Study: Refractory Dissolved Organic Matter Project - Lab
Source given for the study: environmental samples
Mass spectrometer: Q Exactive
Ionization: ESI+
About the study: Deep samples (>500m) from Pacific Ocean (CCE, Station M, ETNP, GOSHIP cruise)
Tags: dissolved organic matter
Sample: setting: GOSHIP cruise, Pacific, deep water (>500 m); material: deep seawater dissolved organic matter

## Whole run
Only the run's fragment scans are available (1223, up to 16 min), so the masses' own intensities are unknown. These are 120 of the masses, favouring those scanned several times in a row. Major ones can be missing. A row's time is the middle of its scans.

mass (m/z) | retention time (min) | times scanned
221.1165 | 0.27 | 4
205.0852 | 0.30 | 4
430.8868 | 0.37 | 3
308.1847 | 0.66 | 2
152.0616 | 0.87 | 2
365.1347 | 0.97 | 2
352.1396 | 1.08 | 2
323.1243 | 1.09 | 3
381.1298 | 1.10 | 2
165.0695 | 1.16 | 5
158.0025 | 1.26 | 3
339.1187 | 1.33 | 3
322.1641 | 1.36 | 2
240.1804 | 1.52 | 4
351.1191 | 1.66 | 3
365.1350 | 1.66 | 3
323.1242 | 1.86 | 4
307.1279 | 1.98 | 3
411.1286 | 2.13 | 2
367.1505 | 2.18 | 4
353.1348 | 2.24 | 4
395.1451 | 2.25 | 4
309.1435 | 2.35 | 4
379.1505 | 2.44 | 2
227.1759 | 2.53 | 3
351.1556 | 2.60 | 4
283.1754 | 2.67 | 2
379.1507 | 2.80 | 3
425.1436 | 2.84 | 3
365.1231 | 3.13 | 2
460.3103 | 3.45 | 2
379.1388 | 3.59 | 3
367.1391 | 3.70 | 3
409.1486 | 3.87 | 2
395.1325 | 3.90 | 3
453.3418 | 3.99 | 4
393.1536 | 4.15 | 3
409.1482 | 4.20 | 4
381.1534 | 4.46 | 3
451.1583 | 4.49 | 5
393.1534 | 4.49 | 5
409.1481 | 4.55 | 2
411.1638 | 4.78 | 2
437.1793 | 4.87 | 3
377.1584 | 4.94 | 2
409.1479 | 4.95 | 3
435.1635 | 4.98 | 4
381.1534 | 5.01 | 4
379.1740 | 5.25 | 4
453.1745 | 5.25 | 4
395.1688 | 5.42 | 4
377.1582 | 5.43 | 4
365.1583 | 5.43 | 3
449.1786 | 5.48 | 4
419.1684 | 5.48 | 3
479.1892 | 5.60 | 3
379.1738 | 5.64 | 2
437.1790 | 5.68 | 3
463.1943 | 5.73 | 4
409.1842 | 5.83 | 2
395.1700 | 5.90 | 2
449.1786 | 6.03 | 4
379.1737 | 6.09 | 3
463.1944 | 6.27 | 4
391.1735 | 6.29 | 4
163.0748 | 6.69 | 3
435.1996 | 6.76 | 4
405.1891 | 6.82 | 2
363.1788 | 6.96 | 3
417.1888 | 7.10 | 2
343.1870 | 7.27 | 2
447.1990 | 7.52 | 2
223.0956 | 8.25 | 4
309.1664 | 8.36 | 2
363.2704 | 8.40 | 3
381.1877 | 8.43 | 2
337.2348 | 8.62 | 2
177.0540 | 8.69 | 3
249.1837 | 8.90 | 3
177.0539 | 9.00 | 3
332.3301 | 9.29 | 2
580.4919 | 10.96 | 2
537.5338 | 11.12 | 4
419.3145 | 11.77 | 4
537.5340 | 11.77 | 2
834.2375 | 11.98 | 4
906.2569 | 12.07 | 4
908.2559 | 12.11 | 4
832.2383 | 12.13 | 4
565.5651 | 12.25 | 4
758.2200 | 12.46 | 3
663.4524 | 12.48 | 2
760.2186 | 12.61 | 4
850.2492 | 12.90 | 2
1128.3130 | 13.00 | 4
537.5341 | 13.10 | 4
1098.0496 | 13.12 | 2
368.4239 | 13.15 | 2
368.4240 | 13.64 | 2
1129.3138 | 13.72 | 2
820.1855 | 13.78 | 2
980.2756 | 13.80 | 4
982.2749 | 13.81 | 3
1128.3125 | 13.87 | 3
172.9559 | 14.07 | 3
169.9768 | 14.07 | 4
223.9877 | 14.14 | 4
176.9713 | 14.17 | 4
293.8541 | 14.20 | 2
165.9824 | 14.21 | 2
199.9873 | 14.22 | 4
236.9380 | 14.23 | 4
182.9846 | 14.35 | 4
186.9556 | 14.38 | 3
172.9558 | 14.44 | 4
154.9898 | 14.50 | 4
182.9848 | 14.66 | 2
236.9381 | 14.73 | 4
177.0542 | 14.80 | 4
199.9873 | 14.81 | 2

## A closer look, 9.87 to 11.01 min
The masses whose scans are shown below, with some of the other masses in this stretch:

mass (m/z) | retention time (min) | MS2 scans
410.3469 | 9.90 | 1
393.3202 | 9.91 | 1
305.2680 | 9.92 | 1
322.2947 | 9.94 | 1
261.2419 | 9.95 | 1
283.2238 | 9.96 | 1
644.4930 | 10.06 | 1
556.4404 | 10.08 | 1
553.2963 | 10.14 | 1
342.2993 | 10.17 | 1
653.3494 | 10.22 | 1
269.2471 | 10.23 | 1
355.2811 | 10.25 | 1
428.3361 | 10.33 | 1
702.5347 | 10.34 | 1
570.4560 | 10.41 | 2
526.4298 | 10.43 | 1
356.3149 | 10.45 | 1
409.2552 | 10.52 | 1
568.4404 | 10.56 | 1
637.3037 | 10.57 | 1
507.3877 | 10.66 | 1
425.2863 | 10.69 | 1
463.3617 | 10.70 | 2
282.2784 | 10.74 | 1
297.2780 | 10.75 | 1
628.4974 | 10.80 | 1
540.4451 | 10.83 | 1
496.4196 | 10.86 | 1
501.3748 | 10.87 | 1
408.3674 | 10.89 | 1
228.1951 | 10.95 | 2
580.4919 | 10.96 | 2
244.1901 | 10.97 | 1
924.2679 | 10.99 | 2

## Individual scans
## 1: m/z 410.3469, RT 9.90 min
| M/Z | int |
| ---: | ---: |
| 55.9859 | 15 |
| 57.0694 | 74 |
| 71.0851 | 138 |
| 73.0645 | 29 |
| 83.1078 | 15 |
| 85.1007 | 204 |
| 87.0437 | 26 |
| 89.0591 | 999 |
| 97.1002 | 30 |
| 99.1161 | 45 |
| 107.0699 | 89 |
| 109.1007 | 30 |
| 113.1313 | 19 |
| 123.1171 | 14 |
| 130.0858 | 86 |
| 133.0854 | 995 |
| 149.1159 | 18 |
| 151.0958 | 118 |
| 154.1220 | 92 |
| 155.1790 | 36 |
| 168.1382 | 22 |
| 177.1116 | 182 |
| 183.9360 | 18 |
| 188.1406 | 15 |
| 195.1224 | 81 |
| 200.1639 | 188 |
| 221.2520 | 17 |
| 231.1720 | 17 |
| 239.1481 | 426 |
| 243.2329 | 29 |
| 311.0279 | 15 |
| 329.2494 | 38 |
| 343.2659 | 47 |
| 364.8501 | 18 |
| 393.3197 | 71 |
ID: [M+NH4]+ of C21H44O6; a weak lead is 2-[2-[2-[2-(2-undecoxyethoxy)ethoxy]ethoxy]ethoxy]ethanol, CCCCCCCCCCCOCCOCCOCCOCCOCCO or something close to it.

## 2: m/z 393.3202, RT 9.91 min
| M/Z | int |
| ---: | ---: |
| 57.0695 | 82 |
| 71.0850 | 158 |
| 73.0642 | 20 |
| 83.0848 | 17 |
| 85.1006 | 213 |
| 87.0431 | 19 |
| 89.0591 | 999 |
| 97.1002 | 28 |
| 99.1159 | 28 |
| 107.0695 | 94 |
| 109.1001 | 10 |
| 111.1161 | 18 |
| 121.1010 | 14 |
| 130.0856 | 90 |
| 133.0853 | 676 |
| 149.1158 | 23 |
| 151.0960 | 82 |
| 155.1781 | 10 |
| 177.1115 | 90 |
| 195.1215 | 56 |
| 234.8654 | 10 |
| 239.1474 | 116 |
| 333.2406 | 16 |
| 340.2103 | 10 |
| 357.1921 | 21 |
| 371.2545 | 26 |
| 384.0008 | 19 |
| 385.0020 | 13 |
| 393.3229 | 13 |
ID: Appears at about the same time as scan 1, and together they fit one molecule, C21H44O6, as [M+NH4]+ there and [M+H]+ here. [M+H]+ of C21H44O6; a weak lead is 2-[2-[2-[2-(2-undecoxyethoxy)ethoxy]ethoxy]ethoxy]ethanol, CCCCCCCCCCCOCCOCCOCCOCCOCCO or something close to it. Class: Organooxygen compounds.

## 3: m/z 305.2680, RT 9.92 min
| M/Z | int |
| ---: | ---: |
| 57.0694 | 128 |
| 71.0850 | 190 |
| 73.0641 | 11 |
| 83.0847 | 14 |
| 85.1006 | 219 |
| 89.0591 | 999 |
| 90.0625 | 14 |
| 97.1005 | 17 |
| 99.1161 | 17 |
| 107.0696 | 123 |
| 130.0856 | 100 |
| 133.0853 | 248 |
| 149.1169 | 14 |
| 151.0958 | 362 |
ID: [M+H]+ of C17H36O4; probably 2-[2-(2-undecoxyethoxy)ethoxy]ethanol, CCCCCCCCCCCOCCOCCOCCO or a near isomer. Class: Organooxygen compounds.

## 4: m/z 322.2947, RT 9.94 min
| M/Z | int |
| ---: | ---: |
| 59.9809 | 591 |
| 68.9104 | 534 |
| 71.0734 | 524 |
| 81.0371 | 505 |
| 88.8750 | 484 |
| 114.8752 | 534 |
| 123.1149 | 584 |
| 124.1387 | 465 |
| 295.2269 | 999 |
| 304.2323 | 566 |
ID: Tentative composition C17H40NO4+. This scan alone may not settle the call.

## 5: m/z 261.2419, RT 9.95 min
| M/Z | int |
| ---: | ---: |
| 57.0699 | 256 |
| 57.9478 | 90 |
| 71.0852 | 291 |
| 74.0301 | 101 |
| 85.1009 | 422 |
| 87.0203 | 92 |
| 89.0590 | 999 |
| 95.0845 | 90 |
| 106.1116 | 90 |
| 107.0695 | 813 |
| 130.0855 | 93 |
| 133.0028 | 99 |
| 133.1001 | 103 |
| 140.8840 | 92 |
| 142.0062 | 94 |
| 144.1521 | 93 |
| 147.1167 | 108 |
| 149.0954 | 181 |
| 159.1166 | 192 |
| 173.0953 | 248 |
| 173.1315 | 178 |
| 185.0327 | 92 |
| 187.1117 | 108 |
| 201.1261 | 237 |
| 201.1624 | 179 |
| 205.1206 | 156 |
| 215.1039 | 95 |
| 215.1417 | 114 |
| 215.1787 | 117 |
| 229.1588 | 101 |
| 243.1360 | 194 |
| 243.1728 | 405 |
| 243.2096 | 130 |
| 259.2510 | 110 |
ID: Ion formula C15H33O3+; adduct and structure open. This scan alone may not settle the call.

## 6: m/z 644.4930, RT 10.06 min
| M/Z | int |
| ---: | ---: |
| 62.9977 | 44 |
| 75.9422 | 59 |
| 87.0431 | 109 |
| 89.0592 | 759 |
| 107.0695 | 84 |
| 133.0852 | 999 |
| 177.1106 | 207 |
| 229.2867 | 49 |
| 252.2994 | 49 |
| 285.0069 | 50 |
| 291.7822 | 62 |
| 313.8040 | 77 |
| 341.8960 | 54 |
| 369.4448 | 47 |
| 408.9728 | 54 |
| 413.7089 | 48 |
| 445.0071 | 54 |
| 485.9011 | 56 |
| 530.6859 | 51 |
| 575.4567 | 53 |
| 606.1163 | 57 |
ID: [M+NH4]+ of C32H66O11; a weak lead is CCCCCCCCCCCCOCCOCCOCCOCCOCCOCCOCCOCCOCCOCCO or something close to it. This scan alone may not settle the call.

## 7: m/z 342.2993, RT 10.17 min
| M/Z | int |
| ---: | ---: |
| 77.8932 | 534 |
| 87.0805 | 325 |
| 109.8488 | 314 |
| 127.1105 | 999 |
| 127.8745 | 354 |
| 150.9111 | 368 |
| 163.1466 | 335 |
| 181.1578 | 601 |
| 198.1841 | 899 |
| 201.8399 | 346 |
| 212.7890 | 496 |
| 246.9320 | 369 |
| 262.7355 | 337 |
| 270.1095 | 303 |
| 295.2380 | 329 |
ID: Likely formula C20H39NO3 ([M+H]+, ion C20H40NO3+).

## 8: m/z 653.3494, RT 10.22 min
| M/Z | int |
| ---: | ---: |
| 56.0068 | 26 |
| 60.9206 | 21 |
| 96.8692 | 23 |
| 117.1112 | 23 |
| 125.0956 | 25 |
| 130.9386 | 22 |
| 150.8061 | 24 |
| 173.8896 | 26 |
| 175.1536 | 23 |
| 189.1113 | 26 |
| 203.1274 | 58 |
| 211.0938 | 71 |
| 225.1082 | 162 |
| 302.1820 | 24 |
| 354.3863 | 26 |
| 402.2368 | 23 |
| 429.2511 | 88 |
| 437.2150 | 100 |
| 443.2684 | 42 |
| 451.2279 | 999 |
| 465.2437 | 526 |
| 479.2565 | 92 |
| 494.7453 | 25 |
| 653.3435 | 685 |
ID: Likely formula C32H54O12 ([M+Na]+, ion C32H54NaO12+).

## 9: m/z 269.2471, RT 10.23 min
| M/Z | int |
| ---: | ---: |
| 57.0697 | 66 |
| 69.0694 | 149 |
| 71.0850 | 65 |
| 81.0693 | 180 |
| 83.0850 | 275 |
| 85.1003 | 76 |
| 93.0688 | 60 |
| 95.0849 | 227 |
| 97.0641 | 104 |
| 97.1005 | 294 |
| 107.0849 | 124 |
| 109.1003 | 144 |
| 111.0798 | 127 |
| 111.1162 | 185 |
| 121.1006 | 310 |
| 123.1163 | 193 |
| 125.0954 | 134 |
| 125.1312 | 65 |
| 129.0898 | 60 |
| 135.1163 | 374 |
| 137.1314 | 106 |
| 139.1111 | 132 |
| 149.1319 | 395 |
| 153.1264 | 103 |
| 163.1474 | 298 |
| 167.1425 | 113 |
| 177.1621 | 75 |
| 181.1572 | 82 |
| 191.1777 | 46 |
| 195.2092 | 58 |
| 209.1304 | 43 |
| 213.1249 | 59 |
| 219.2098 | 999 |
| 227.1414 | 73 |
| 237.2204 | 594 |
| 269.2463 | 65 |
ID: Ion formula C17H33O2+; adduct and structure open.
Possible structures for C17H34O3 [M+H-H2O]+ (probability):
methyl 7-hydroxyhexadecanoate, CCCCCCCCCC(O)CCCCCC(=O)OC (0.07)
methyl 10-hydroxyhexadecanoate, CCCCCCC(O)CCCCCCCCC(=O)OC (0.07)
methyl 8-hydroxyhexadecanoate, CCCCCCCCC(O)CCCCCCC(=O)OC (0.06)
methyl 6-hydroxyhexadecanoate, CCCCCCCCCCC(O)CCCCC(=O)OC (0.05)
methyl 9-hydroxyhexadecanoate, CCCCCCCC(O)CCCCCCCC(=O)OC (0.03)
not listed (0.72)

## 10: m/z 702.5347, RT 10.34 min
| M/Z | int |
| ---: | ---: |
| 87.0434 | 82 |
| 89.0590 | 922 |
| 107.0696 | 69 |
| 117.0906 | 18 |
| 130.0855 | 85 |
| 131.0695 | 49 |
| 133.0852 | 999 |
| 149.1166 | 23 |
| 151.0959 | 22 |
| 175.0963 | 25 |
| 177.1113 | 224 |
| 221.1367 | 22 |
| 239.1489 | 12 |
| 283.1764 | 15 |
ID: Tentative composition C35H76NO12+.
Possible structures for C35H72O12 [M+NH4]+ (probability):
CCCCCCCCCCCCCOCCOCCOCCOCCOCCOCCOCCOCCOCCOCCOCCO (0.41)
not listed (0.59)

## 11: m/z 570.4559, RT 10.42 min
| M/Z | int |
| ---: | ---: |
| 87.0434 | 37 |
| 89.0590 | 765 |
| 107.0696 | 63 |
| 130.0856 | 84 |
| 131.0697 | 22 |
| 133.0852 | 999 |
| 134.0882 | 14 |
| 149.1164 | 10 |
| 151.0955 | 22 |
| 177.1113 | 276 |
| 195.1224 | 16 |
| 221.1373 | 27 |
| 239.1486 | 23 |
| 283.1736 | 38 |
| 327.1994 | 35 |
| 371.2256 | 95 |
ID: Likely formula C29H60O9 ([M+NH4]+, ion C29H64NO9+).
Possible structures for C29H60O9 [M+NH4]+ (probability):
CCCCCCCCCCCC(C)OCCOCCOCCOCCOCCOCCOCCOCCO (0.26)
CCCCCCCCCCCCCOCCOCCOCCOCCOCCOCCOCCOCCO (0.14)
CCCCCCCCCCC(CC)OCCOCCOCCOCCOCCOCCOCCOCCO (in silico) (0.04)
CCCCCCC(CCCCCC)OCCOCCOCCOCCOCCOCCOCCOCCO (in silico) (0.03)
not listed (0.53)

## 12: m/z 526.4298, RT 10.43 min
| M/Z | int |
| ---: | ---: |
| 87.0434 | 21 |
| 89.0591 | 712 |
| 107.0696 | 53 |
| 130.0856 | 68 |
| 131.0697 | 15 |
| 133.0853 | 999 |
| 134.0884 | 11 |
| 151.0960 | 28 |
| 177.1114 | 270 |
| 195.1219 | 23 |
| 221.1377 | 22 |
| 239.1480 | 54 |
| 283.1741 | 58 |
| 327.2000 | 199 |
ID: Likely formula C27H56O8 ([M+NH4]+, ion C27H60NO8+).
Possible structures for C27H56O8 [M+NH4]+ (probability):
CCCCCCCCCCCCCOCCOCCOCCOCCOCCOCCOCCO (0.19)
CCCCCCCCCCCC(C)OCCOCCOCCOCCOCCOCCOCCO (in silico) (0.10)
not listed (0.71)

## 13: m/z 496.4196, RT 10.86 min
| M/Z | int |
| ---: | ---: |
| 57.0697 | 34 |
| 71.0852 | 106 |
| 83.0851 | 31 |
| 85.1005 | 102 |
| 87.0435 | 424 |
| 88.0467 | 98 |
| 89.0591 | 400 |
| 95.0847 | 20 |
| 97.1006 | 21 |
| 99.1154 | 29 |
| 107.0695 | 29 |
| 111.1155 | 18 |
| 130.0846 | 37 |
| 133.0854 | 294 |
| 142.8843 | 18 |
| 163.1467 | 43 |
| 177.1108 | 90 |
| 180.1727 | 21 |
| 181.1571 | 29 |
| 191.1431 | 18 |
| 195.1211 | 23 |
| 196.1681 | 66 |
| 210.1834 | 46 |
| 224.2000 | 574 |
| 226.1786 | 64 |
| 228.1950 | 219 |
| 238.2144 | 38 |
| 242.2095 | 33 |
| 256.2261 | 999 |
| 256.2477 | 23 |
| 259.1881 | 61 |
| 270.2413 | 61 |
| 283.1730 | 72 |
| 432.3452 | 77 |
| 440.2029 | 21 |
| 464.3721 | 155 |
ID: Ion formula C26H58NO7+; adduct and structure open. Class: Organooxygen compounds.

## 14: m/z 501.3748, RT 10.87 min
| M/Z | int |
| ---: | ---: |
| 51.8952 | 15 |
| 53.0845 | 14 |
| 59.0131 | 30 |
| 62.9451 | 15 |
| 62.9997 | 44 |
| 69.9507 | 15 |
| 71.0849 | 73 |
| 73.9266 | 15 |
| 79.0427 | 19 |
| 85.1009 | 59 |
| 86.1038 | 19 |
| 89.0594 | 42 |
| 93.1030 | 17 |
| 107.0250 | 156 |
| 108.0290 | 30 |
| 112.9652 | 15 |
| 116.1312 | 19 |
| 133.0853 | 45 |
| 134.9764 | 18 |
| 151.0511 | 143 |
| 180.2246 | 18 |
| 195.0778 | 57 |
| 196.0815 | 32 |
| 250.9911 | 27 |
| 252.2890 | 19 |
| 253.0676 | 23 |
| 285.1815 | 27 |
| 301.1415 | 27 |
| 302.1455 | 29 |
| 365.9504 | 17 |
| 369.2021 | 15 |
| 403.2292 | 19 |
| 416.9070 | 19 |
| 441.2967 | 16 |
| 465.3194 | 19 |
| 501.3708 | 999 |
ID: Ion formula C26H54NaO7+; adduct and structure open. This ion alone may not settle the call.

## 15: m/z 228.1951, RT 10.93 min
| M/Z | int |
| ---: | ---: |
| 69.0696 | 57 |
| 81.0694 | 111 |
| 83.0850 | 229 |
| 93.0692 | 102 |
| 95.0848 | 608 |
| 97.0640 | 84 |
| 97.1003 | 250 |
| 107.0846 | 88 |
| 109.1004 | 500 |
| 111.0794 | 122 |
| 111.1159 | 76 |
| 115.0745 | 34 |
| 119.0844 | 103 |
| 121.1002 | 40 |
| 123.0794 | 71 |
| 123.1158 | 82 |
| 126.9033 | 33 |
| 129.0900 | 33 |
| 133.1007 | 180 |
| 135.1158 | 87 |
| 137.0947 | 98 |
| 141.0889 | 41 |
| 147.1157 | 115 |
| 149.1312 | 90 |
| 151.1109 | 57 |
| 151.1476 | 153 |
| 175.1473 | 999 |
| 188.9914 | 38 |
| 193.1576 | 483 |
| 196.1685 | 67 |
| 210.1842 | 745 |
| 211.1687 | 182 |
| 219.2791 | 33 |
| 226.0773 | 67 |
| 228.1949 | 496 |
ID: Ion formula C13H26NO2+; adduct and structure open.

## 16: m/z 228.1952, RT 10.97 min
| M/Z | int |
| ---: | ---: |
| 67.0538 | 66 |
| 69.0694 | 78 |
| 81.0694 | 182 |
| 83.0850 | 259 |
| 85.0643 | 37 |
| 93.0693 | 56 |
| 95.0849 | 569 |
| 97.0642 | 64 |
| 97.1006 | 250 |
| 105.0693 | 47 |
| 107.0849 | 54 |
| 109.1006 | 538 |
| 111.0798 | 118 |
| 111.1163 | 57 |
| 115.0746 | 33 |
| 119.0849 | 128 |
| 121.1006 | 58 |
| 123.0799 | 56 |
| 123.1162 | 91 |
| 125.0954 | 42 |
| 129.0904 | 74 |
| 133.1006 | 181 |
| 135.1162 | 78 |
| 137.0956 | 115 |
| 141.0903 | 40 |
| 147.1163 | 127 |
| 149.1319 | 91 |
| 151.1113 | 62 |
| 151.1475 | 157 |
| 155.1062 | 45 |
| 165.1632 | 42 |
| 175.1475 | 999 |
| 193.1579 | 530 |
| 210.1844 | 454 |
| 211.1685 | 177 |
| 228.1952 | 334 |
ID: Ion formula C13H26NO2+; adduct and structure open. Class: Fatty Acyls.

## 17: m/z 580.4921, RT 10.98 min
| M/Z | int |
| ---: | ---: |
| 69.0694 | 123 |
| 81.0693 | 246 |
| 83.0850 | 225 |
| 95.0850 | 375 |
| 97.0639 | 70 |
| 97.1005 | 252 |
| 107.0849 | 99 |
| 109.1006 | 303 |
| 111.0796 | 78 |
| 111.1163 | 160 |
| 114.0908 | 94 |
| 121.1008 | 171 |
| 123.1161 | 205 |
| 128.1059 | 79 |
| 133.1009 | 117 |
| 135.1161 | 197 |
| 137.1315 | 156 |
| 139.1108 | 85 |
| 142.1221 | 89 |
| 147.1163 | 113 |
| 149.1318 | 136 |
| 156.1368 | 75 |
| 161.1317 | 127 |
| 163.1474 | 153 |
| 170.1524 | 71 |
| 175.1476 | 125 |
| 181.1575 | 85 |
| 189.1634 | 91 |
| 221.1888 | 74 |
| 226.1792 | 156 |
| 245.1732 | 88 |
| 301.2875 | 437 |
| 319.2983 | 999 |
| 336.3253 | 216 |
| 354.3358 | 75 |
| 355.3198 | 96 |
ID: Tentative composition C35H66NO5+.

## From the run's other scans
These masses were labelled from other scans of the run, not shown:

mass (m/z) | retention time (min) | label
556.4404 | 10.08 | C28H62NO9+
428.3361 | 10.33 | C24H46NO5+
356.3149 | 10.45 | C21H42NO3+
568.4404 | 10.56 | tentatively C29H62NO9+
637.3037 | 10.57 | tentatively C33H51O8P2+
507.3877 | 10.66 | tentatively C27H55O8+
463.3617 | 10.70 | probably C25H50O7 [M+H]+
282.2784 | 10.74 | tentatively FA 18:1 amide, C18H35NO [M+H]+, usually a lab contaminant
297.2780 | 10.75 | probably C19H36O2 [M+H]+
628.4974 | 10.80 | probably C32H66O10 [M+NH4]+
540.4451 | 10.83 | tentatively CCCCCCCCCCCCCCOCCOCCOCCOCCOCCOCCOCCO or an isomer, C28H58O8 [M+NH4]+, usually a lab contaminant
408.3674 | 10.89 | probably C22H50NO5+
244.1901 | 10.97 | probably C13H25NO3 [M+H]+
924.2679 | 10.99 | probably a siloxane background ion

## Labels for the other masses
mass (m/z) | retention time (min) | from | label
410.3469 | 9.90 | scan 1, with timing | probably [M+NH4]+ of the molecule that gives 393.3202 (C21H44O6), usually a lab contaminant
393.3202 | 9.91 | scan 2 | tentatively 2-[2-[2-[2-(2-undecoxyethoxy)ethoxy]ethoxy]ethoxy]ethanol or an isomer, C21H44O6 [M+H]+, usually a lab contaminant
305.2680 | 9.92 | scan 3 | likely 2-[2-(2-undecoxyethoxy)ethoxy]ethanol or an isomer, C17H36O4 [M+H]+, usually a lab contaminant
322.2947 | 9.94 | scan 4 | tentatively C17H40NO4+
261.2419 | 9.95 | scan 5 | probably C15H33O3+
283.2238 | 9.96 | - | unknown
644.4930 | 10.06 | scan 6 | tentatively CCCCCCCCCCCCOCCOCCOCCOCCOCCOCCOCCOCCOCCOCCO or an isomer, C32H66O11 [M+NH4]+, usually a lab contaminant
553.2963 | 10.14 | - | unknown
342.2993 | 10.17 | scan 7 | probably C20H39NO3 [M+H]+
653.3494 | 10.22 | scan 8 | probably C32H54O12 [M+Na]+
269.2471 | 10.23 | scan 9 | C17H33O2+
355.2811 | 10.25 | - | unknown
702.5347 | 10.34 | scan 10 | tentatively C35H76NO12+
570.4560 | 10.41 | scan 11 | probably C29H60O9 [M+NH4]+
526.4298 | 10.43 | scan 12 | probably C27H56O8 [M+NH4]+
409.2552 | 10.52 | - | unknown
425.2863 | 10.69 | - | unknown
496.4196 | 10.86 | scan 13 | C26H58NO7+
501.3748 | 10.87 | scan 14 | probably C26H54NaO7+
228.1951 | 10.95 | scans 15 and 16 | C13H26NO2+
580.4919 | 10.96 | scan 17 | tentatively C35H66NO5+

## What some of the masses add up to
- At 9.91 min, 2 masses probably come from one molecule, tentatively 2-[2-[2-[2-(2-undecoxyethoxy)ethoxy]ethoxy]ethoxy]ethanol or an isomer (C21H44O6), usually a lab contaminant: 393.3202 [M+H]+ and 410.3469 [M+NH4]+.